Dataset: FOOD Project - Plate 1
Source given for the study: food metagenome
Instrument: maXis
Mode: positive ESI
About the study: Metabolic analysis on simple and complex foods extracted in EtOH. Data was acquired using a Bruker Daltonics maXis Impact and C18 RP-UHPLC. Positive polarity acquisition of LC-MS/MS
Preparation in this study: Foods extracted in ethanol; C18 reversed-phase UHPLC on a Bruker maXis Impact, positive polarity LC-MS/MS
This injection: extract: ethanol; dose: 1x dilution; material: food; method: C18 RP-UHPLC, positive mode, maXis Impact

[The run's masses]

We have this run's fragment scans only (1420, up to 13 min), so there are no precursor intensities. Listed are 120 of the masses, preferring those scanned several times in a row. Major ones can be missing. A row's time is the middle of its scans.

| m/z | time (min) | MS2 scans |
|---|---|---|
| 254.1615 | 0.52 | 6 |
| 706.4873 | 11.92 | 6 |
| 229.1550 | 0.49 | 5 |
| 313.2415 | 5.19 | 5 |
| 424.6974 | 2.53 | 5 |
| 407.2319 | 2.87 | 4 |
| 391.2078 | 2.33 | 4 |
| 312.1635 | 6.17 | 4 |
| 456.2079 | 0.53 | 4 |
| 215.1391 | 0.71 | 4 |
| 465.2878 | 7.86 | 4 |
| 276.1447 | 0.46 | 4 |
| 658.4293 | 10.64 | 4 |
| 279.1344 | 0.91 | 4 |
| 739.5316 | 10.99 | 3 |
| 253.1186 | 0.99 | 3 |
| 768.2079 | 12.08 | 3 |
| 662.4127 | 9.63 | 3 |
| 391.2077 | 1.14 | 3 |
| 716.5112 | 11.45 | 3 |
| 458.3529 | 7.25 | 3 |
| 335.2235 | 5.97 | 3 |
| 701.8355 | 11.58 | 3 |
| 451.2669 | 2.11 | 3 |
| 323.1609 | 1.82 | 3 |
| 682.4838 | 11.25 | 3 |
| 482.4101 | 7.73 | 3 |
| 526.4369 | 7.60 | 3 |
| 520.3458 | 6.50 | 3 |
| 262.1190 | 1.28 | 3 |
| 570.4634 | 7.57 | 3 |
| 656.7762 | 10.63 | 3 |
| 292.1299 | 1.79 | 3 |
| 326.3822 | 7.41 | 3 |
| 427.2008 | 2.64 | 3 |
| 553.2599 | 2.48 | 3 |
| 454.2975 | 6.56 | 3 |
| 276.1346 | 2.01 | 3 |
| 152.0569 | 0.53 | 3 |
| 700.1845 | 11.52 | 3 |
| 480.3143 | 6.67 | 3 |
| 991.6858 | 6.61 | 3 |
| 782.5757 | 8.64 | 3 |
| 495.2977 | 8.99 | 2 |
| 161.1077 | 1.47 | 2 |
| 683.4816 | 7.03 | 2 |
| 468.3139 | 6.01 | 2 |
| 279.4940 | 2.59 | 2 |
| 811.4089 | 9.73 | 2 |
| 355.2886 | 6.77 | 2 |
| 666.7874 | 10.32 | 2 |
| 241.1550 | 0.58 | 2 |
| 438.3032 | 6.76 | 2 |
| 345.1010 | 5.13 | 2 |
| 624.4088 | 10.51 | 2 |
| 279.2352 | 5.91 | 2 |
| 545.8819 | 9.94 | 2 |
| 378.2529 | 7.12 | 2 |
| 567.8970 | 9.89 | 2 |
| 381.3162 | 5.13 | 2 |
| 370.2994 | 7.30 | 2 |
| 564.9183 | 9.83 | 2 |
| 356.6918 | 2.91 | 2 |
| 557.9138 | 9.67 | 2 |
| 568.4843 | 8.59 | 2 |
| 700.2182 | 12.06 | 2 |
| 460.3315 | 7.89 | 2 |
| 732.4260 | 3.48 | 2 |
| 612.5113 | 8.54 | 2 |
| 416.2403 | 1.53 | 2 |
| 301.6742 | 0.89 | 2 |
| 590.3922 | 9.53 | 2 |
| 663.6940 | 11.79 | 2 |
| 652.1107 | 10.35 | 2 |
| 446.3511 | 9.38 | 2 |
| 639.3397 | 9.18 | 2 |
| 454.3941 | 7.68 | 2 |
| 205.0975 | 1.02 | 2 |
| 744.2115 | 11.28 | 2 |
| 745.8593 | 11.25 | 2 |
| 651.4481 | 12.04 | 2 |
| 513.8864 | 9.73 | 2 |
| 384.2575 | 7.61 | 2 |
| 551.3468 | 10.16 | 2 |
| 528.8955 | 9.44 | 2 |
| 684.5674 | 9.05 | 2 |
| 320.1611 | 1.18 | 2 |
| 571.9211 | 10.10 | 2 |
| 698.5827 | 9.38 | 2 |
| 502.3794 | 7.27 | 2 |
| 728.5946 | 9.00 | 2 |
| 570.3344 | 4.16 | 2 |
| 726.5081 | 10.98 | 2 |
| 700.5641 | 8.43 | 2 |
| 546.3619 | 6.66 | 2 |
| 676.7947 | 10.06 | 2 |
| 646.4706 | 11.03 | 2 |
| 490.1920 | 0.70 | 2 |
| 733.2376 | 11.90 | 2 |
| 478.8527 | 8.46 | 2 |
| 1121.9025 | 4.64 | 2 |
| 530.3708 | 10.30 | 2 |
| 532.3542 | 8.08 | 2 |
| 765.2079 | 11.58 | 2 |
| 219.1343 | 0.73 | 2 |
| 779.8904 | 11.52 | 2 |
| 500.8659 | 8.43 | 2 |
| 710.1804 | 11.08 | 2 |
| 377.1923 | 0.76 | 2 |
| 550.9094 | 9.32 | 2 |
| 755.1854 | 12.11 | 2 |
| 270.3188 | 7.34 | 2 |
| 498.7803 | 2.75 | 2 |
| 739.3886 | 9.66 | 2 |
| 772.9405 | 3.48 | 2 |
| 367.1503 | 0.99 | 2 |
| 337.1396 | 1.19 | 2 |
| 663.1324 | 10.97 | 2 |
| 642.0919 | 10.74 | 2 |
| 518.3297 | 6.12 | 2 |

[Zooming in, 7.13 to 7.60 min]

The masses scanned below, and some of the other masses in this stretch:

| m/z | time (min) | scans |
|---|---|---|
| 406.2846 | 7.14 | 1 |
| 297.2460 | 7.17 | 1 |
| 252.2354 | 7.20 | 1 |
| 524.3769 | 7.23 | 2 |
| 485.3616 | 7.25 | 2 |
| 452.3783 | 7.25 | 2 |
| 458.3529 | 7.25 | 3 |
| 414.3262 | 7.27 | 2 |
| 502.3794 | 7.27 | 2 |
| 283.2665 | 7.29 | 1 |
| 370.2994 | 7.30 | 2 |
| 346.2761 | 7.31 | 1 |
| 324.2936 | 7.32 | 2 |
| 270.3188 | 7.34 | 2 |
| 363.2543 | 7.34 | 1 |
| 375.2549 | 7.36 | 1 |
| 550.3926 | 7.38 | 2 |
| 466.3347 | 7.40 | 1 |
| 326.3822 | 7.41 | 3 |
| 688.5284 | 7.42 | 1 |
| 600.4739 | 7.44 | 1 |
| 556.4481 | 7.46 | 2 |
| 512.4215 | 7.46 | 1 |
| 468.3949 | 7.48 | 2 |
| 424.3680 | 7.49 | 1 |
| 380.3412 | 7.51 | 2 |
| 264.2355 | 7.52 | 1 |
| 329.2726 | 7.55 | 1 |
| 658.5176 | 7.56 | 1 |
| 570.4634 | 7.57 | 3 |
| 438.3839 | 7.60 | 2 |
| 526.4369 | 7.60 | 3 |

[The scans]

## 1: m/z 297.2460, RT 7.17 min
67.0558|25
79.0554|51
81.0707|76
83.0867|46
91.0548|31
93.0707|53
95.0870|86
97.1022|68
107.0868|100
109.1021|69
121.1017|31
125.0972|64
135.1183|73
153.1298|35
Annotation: A weak lead: FA 18:2;O, C18H32O3, [M+H]+.
Assigned peaks: 79.0554 = C6H7+; 81.0707 = C6H9+; 83.0867 = C6H11+; 91.0548 = C7H7+; 93.0707 = C7H9+; 95.0870 = C7H11+; 97.1022 = C7H13+; 107.0868 = C8H11+ (C10H22O3 lost); 109.1021 = C8H13+ (C10H20O3 lost); 121.1017 = C9H13+ (C9H20O3 lost); 125.0972 = C8H13O+ (C10H20O2 lost); 135.1183 = C10H15+ (C8H18O3 lost)

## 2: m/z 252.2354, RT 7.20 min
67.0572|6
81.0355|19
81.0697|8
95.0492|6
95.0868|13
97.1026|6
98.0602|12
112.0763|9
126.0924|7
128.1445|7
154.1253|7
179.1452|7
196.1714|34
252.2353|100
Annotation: Neutral losses: C4H8 to 196.1714. Low-mass fragments fit 128.1445 C8H18N+, 126.0924 C7H12NO+, 97.1026 C7H13+, 95.0868 C7H11+. No confident formula. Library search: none.

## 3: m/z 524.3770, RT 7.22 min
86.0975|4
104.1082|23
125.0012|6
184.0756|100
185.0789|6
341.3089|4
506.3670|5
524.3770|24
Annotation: Ion formula C26H55NO7P+; adduct and structure open. This scan alone may not settle the call.
Assigned peaks: 86.0975 = C5H12N+; 104.1082 = C5H14NO+; 125.0012 = C2H6O4P+; 184.0756 = C12H10NO+; 524.3770 = C26H55NO7P+ precursor

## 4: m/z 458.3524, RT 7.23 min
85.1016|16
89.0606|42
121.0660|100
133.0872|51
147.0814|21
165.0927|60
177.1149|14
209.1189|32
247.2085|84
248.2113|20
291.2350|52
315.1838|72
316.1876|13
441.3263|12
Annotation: Tentatively CCCCCCC(C)(C)c1ccc(OCCOCCOCCOCCOCCO)cc1 or a related isomer (C25H44O6, [M+NH4]+). Likely class: Benzene and substituted derivatives.
Chance of each structure for C25H44O6 [M+NH4]+: 0.43 CCCCCCC(C)(C)c1ccc(OCCOCCOCCOCCOCCO)cc1; 0.11 CCCCCCCCCc1ccc(OCCOCCOCCOCCOCCO)cc1; 0.04 CCCCCC(C)(CC)c1ccc(OCCOCCOCCOCCOCCO)cc1; 0.04 CCC(C)CCC(CC)c1ccc(OCCOCCOCCOCCOCCO)cc1; 0.38 not listed
Assigned peaks: 85.1016 = C6H13+; 121.0660 = C8H9O+; 147.0814 = C10H11O+; 165.0927 = C10H13O2+; 209.1189 = C12H17O3+

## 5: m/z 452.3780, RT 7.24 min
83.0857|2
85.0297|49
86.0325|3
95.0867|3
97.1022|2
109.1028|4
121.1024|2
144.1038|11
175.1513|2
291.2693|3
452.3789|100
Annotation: Low-mass fragments fit 109.1028 C8H13+, 95.0867 C7H11+, 85.0297 C4H5O2+. Tentative formulas, best first: C27H50NO4+ 0.13. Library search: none.

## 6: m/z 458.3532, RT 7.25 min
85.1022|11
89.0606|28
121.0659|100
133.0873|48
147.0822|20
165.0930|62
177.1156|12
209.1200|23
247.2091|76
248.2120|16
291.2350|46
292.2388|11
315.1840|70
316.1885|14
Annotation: Low-mass fragments fit 121.0659 C8H9O+, 89.0606 C4H9O2+, 85.1022 C6H13+. Possible markers: 89.0606 (polyethylene glycol unit). No confident formula. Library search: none.

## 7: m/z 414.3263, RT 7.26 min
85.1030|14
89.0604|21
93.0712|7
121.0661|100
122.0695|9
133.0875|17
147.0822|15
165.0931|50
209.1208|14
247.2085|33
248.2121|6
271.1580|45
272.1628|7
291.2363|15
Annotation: Low-mass fragments fit 93.0712 C7H9+, 89.0604 C4H9O2+. Possible markers: 89.0604 (polyethylene glycol unit). No confident formula. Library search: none.

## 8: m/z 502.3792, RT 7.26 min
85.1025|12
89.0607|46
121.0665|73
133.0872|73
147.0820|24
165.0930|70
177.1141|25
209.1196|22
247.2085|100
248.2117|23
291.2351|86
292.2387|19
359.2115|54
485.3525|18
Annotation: Ion formula probably C27H52NO7+. This scan alone may not settle the call.

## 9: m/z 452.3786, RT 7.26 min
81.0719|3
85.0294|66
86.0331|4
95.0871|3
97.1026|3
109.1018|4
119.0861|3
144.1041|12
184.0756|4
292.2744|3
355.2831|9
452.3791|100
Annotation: Low-mass fragments fit 109.1018 C8H13+, 85.0294 C4H5O2+. No confident formula. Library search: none.

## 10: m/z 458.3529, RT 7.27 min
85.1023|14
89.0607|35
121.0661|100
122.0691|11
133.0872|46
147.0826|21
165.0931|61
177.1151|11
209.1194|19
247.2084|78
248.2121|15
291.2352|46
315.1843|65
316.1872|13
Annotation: Ion formula C25H48NO6+; adduct and structure open. This scan alone may not settle the call. Much of the strong signal is not assigned to this ion.

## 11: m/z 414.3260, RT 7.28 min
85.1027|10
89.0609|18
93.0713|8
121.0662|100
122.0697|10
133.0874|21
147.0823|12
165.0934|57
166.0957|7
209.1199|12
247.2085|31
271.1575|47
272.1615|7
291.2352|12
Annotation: C23H44NO5+; most likely C23H40O5 as [M+NH4]+. No structure assigned. Much of the strong signal is not assigned to this ion.

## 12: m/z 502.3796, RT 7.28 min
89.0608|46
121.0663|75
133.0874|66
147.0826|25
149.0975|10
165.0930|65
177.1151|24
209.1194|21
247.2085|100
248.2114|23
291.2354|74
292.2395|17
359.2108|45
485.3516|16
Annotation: Ion formula probably C27H52NO7+. This scan alone may not settle the call.

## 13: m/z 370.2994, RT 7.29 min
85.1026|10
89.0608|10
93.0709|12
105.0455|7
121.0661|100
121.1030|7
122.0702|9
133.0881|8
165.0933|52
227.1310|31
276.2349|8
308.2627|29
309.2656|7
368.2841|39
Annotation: Low-mass fragments fit 93.0709 C7H9+, 89.0608 C4H9O2+, 85.1026 C6H13+. No confident formula. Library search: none.

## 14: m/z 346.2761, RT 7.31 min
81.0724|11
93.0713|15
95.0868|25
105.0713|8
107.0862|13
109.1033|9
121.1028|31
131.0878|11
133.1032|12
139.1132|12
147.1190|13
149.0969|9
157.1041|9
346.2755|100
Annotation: Ion formula C22H36NO2+; adduct and structure open.
Assigned peaks: 93.0713 = C7H9+; 95.0868 = C7H11+; 105.0713 = C8H9+; 107.0862 = C8H11+; 121.1028 = C9H13+; 139.1132 = C9H15O+; 149.0969 = C10H13O+ (C12H23NO lost); 346.2755 = C22H36NO2+ precursor

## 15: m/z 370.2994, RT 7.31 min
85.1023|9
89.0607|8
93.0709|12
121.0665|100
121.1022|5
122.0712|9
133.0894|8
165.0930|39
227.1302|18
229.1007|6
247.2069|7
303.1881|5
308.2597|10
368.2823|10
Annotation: Low-mass fragments fit 93.0709 C7H9+, 89.0607 C4H9O2+, 85.1023 C6H13+. No confident formula. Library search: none.

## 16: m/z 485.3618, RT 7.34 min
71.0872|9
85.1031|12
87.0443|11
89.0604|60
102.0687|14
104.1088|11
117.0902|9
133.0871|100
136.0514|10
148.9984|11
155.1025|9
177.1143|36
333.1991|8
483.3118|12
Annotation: Low-mass fragments fit 89.0604 C4H9O2+, 87.0443 C4H7O2+. Possible markers: 89.0604 (polyethylene glycol unit). No confident formula. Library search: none.

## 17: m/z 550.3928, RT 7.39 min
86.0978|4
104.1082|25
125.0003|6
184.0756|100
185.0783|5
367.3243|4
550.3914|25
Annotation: [M+H]+ of LPC 20:1, C28H56NO7P. This scan alone may not settle the call.
Assigned peaks: 86.0978 = C5H12N+; 104.1082 = C5H14NO+; 125.0003 = C2H6O4P+; 184.0756 = C12H10NO+; 550.3914 = C28H57NO7P+ precursor

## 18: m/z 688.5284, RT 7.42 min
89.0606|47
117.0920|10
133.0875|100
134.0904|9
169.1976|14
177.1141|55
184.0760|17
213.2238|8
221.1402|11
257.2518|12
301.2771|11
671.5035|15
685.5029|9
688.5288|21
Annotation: Ion formula C34H74NO12+; adduct and structure open.
Assigned peaks: 89.0606 = C4H9O2+; 117.0920 = C6H13O2+; 133.0875 = C6H13O3+; 184.0760 = C12H10NO+; 221.1402 = C10H21O5+; 688.5288 = C34H74NO12+ precursor

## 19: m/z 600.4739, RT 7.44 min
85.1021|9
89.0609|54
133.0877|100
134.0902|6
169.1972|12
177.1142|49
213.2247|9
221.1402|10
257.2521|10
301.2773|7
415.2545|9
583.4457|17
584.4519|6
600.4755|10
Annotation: Ion formula C30H66NO10+; adduct and structure open.
Assigned peaks: 85.1021 = C6H13+; 89.0609 = C4H9O2+; 221.1402 = C10H21O5+; 415.2545 = C18H39O10+ (C12H27N lost); 583.4457 = C30H63O10+ (NH3 lost); 600.4755 = C30H66NO10+ precursor

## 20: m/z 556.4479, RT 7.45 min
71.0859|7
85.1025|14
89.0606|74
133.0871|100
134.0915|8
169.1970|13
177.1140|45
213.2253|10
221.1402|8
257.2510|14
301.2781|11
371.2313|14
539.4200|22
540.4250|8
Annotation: Tentatively Octaethylene glycol monododecyl ether, CCCCCCCCCCCCOCCOCCOCCOCCOCCOCCOCCOCCO or a related isomer (C28H58O9, [M+NH4]+). Likely class: Organooxygen compounds.
Assigned peaks: 71.0859 = C5H11+; 85.1025 = C6H13+; 89.0606 = C4H9O2+; 133.0871 = C6H13O3+; 177.1140 = C8H17O4+; 221.1402 = C10H21O5+; 371.2313 = C16H35O9+ (C12H27N lost); 539.4200 = C28H59O9+ (NH3 lost)

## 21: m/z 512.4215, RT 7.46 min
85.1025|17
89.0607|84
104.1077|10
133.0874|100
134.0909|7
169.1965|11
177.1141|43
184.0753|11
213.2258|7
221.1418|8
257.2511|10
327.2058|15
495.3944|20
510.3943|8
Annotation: Ion formula C26H58NO8+; adduct and structure open.
Assigned peaks: 85.1025 = C6H13+; 89.0607 = C4H9O2+; 133.0874 = C6H13O3+; 169.1965 = C12H25+; 495.3944 = C26H55O8+ (NH3 lost)

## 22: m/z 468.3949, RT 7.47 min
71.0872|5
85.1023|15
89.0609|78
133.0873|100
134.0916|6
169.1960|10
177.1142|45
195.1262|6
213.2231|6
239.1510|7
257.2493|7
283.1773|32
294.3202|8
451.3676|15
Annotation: Ion formula probably C24H54NO7+. This scan alone may not settle the call.
Assigned peaks: 85.1023 = C6H13+; 169.1960 = C12H25+; 213.2231 = C14H29O+; 239.1510 = C10H23O6+; 257.2493 = C16H33O2+; 283.1773 = C12H27O7+ (C12H27N lost); 451.3676 = C24H51O7+ (NH3 lost)

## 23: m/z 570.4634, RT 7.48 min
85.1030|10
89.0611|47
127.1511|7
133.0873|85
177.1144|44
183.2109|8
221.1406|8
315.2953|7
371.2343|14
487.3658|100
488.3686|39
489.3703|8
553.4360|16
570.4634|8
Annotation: Ion formula probably C29H64NO9+. This scan alone may not settle the call.
Assigned peaks: 89.0611 = C4H9O2+; 133.0873 = C6H13O3+; 183.2109 = C13H27+; 553.4360 = C29H61O9+ (NH3 lost); 570.4634 = C29H64NO9+ precursor

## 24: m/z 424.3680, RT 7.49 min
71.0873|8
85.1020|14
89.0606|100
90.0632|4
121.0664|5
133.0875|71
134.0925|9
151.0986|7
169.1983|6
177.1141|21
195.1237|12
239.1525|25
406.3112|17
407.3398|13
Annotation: Likely Laureth-5, CCCCCCCCCCCCOCCOCCOCCOCCOCCO or a close isomer (C22H46O6, [M+NH4]+).
Assigned peaks: 85.1020 = C6H13+; 121.0664 = C8H9O+; 195.1237 = C8H19O5+; 407.3398 = C22H47O6+ (NH3 lost)

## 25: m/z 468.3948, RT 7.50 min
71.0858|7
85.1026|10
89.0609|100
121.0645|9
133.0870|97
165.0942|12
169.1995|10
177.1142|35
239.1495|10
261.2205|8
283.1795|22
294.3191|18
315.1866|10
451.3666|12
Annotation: Ion formula probably C24H54NO7+. Likely class: Organooxygen compounds. This scan alone may not settle the call.
Assigned peaks: 71.0858 = C5H11+; 85.1026 = C6H13+; 121.0645 = C8H9O+; 239.1495 = C10H23O6+; 451.3666 = C24H51O7+ (NH3 lost)

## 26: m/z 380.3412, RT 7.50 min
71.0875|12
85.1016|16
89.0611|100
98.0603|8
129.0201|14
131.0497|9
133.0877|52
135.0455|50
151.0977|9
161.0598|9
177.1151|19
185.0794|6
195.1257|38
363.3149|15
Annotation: Neutral losses: NH3 to 363.3149. Low-mass fragments fit 89.0611 C4H9O2+, 85.1016 C6H13+. Possible markers: 89.0611 (polyethylene glycol unit). No confident formula. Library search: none.

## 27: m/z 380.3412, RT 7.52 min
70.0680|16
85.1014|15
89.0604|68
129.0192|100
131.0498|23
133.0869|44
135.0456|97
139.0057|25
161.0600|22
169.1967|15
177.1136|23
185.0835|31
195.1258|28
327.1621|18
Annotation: Low-mass fragments fit 169.1967 C12H25+, 89.0604 C4H9O2+, 85.1014 C6H13+. Possible markers: 89.0604 (polyethylene glycol unit). No confident formula. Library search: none.

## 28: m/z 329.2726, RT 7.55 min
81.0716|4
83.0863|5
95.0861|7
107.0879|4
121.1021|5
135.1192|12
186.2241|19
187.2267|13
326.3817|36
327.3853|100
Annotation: Low-mass fragments fit 95.0861 C7H11+, 83.0863 C6H11+. No confident formula. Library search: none.

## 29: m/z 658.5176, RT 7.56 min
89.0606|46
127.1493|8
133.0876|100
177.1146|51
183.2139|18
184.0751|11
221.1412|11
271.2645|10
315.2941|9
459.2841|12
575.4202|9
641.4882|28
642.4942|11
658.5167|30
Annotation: Ion formula C33H72NO11+; adduct and structure open.
Assigned peaks: 89.0606 = C4H9O2+; 127.1493 = C9H19+; 133.0876 = C6H13O3+; 184.0751 = C12H10NO+; 271.2645 = C17H35O2+; 459.2841 = C20H43O11+ (C13H29N lost); 641.4882 = C33H69O11+ (NH3 lost); 658.5167 = C33H72NO11+ precursor

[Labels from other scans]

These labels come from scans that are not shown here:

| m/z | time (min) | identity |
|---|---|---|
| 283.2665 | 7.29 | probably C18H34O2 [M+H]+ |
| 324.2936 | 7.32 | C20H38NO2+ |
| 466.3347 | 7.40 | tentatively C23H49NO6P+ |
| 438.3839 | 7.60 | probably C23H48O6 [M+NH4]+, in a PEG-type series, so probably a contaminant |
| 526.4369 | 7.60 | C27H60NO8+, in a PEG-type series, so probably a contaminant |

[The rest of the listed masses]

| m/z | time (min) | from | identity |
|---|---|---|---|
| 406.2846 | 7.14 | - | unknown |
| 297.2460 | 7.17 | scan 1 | tentatively FA 18:2;O, C18H32O3 [M+H]+ |
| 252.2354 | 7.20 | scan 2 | unknown |
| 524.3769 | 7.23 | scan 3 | probably C26H55NO7P+ |
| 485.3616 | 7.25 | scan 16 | unknown |
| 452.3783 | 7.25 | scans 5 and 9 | unknown |
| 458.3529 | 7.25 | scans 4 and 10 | tentatively CCCCCCC(C)(C)c1ccc(OCCOCCOCCOCCOCCO)cc1 or an isomer, C25H44O6 [M+NH4]+, usually a lab contaminant |
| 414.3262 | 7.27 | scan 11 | probably C23H40O5 [M+NH4]+ (the spectrum may be mixed) |
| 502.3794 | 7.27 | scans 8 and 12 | tentatively C27H52NO7+ |
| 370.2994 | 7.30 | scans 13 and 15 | unknown |
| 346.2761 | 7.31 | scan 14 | C22H36NO2+ |
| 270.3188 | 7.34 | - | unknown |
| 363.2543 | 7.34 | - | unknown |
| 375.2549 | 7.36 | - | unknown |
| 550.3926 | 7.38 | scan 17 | likely LPC 20:1, C28H56NO7P [M+H]+ |
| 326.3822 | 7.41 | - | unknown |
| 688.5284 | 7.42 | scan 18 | C34H74NO12+ |
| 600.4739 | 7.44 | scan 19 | C30H66NO10+, in a PEG-type series, so probably a contaminant |
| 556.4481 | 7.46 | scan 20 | tentatively Octaethylene glycol monododecyl ether or an isomer, C28H58O9 [M+NH4]+, usually a lab contaminant |
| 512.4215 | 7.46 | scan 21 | C26H58NO8+, in a PEG-type series, so probably a contaminant |
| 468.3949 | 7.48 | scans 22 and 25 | tentatively C24H54NO7+, in a PEG-type series, so probably a contaminant |
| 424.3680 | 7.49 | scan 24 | likely Laureth-5 or an isomer, C22H46O6 [M+NH4]+, usually a lab contaminant |
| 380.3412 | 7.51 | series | probably an ethoxylated polymer, one of a series 44.026 Da apart in neutral mass |
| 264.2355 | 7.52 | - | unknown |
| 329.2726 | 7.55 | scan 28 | unknown |
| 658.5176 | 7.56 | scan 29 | C33H72NO11+ |
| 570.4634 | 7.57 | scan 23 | tentatively C29H64NO9+, in a PEG-type series, so probably a contaminant |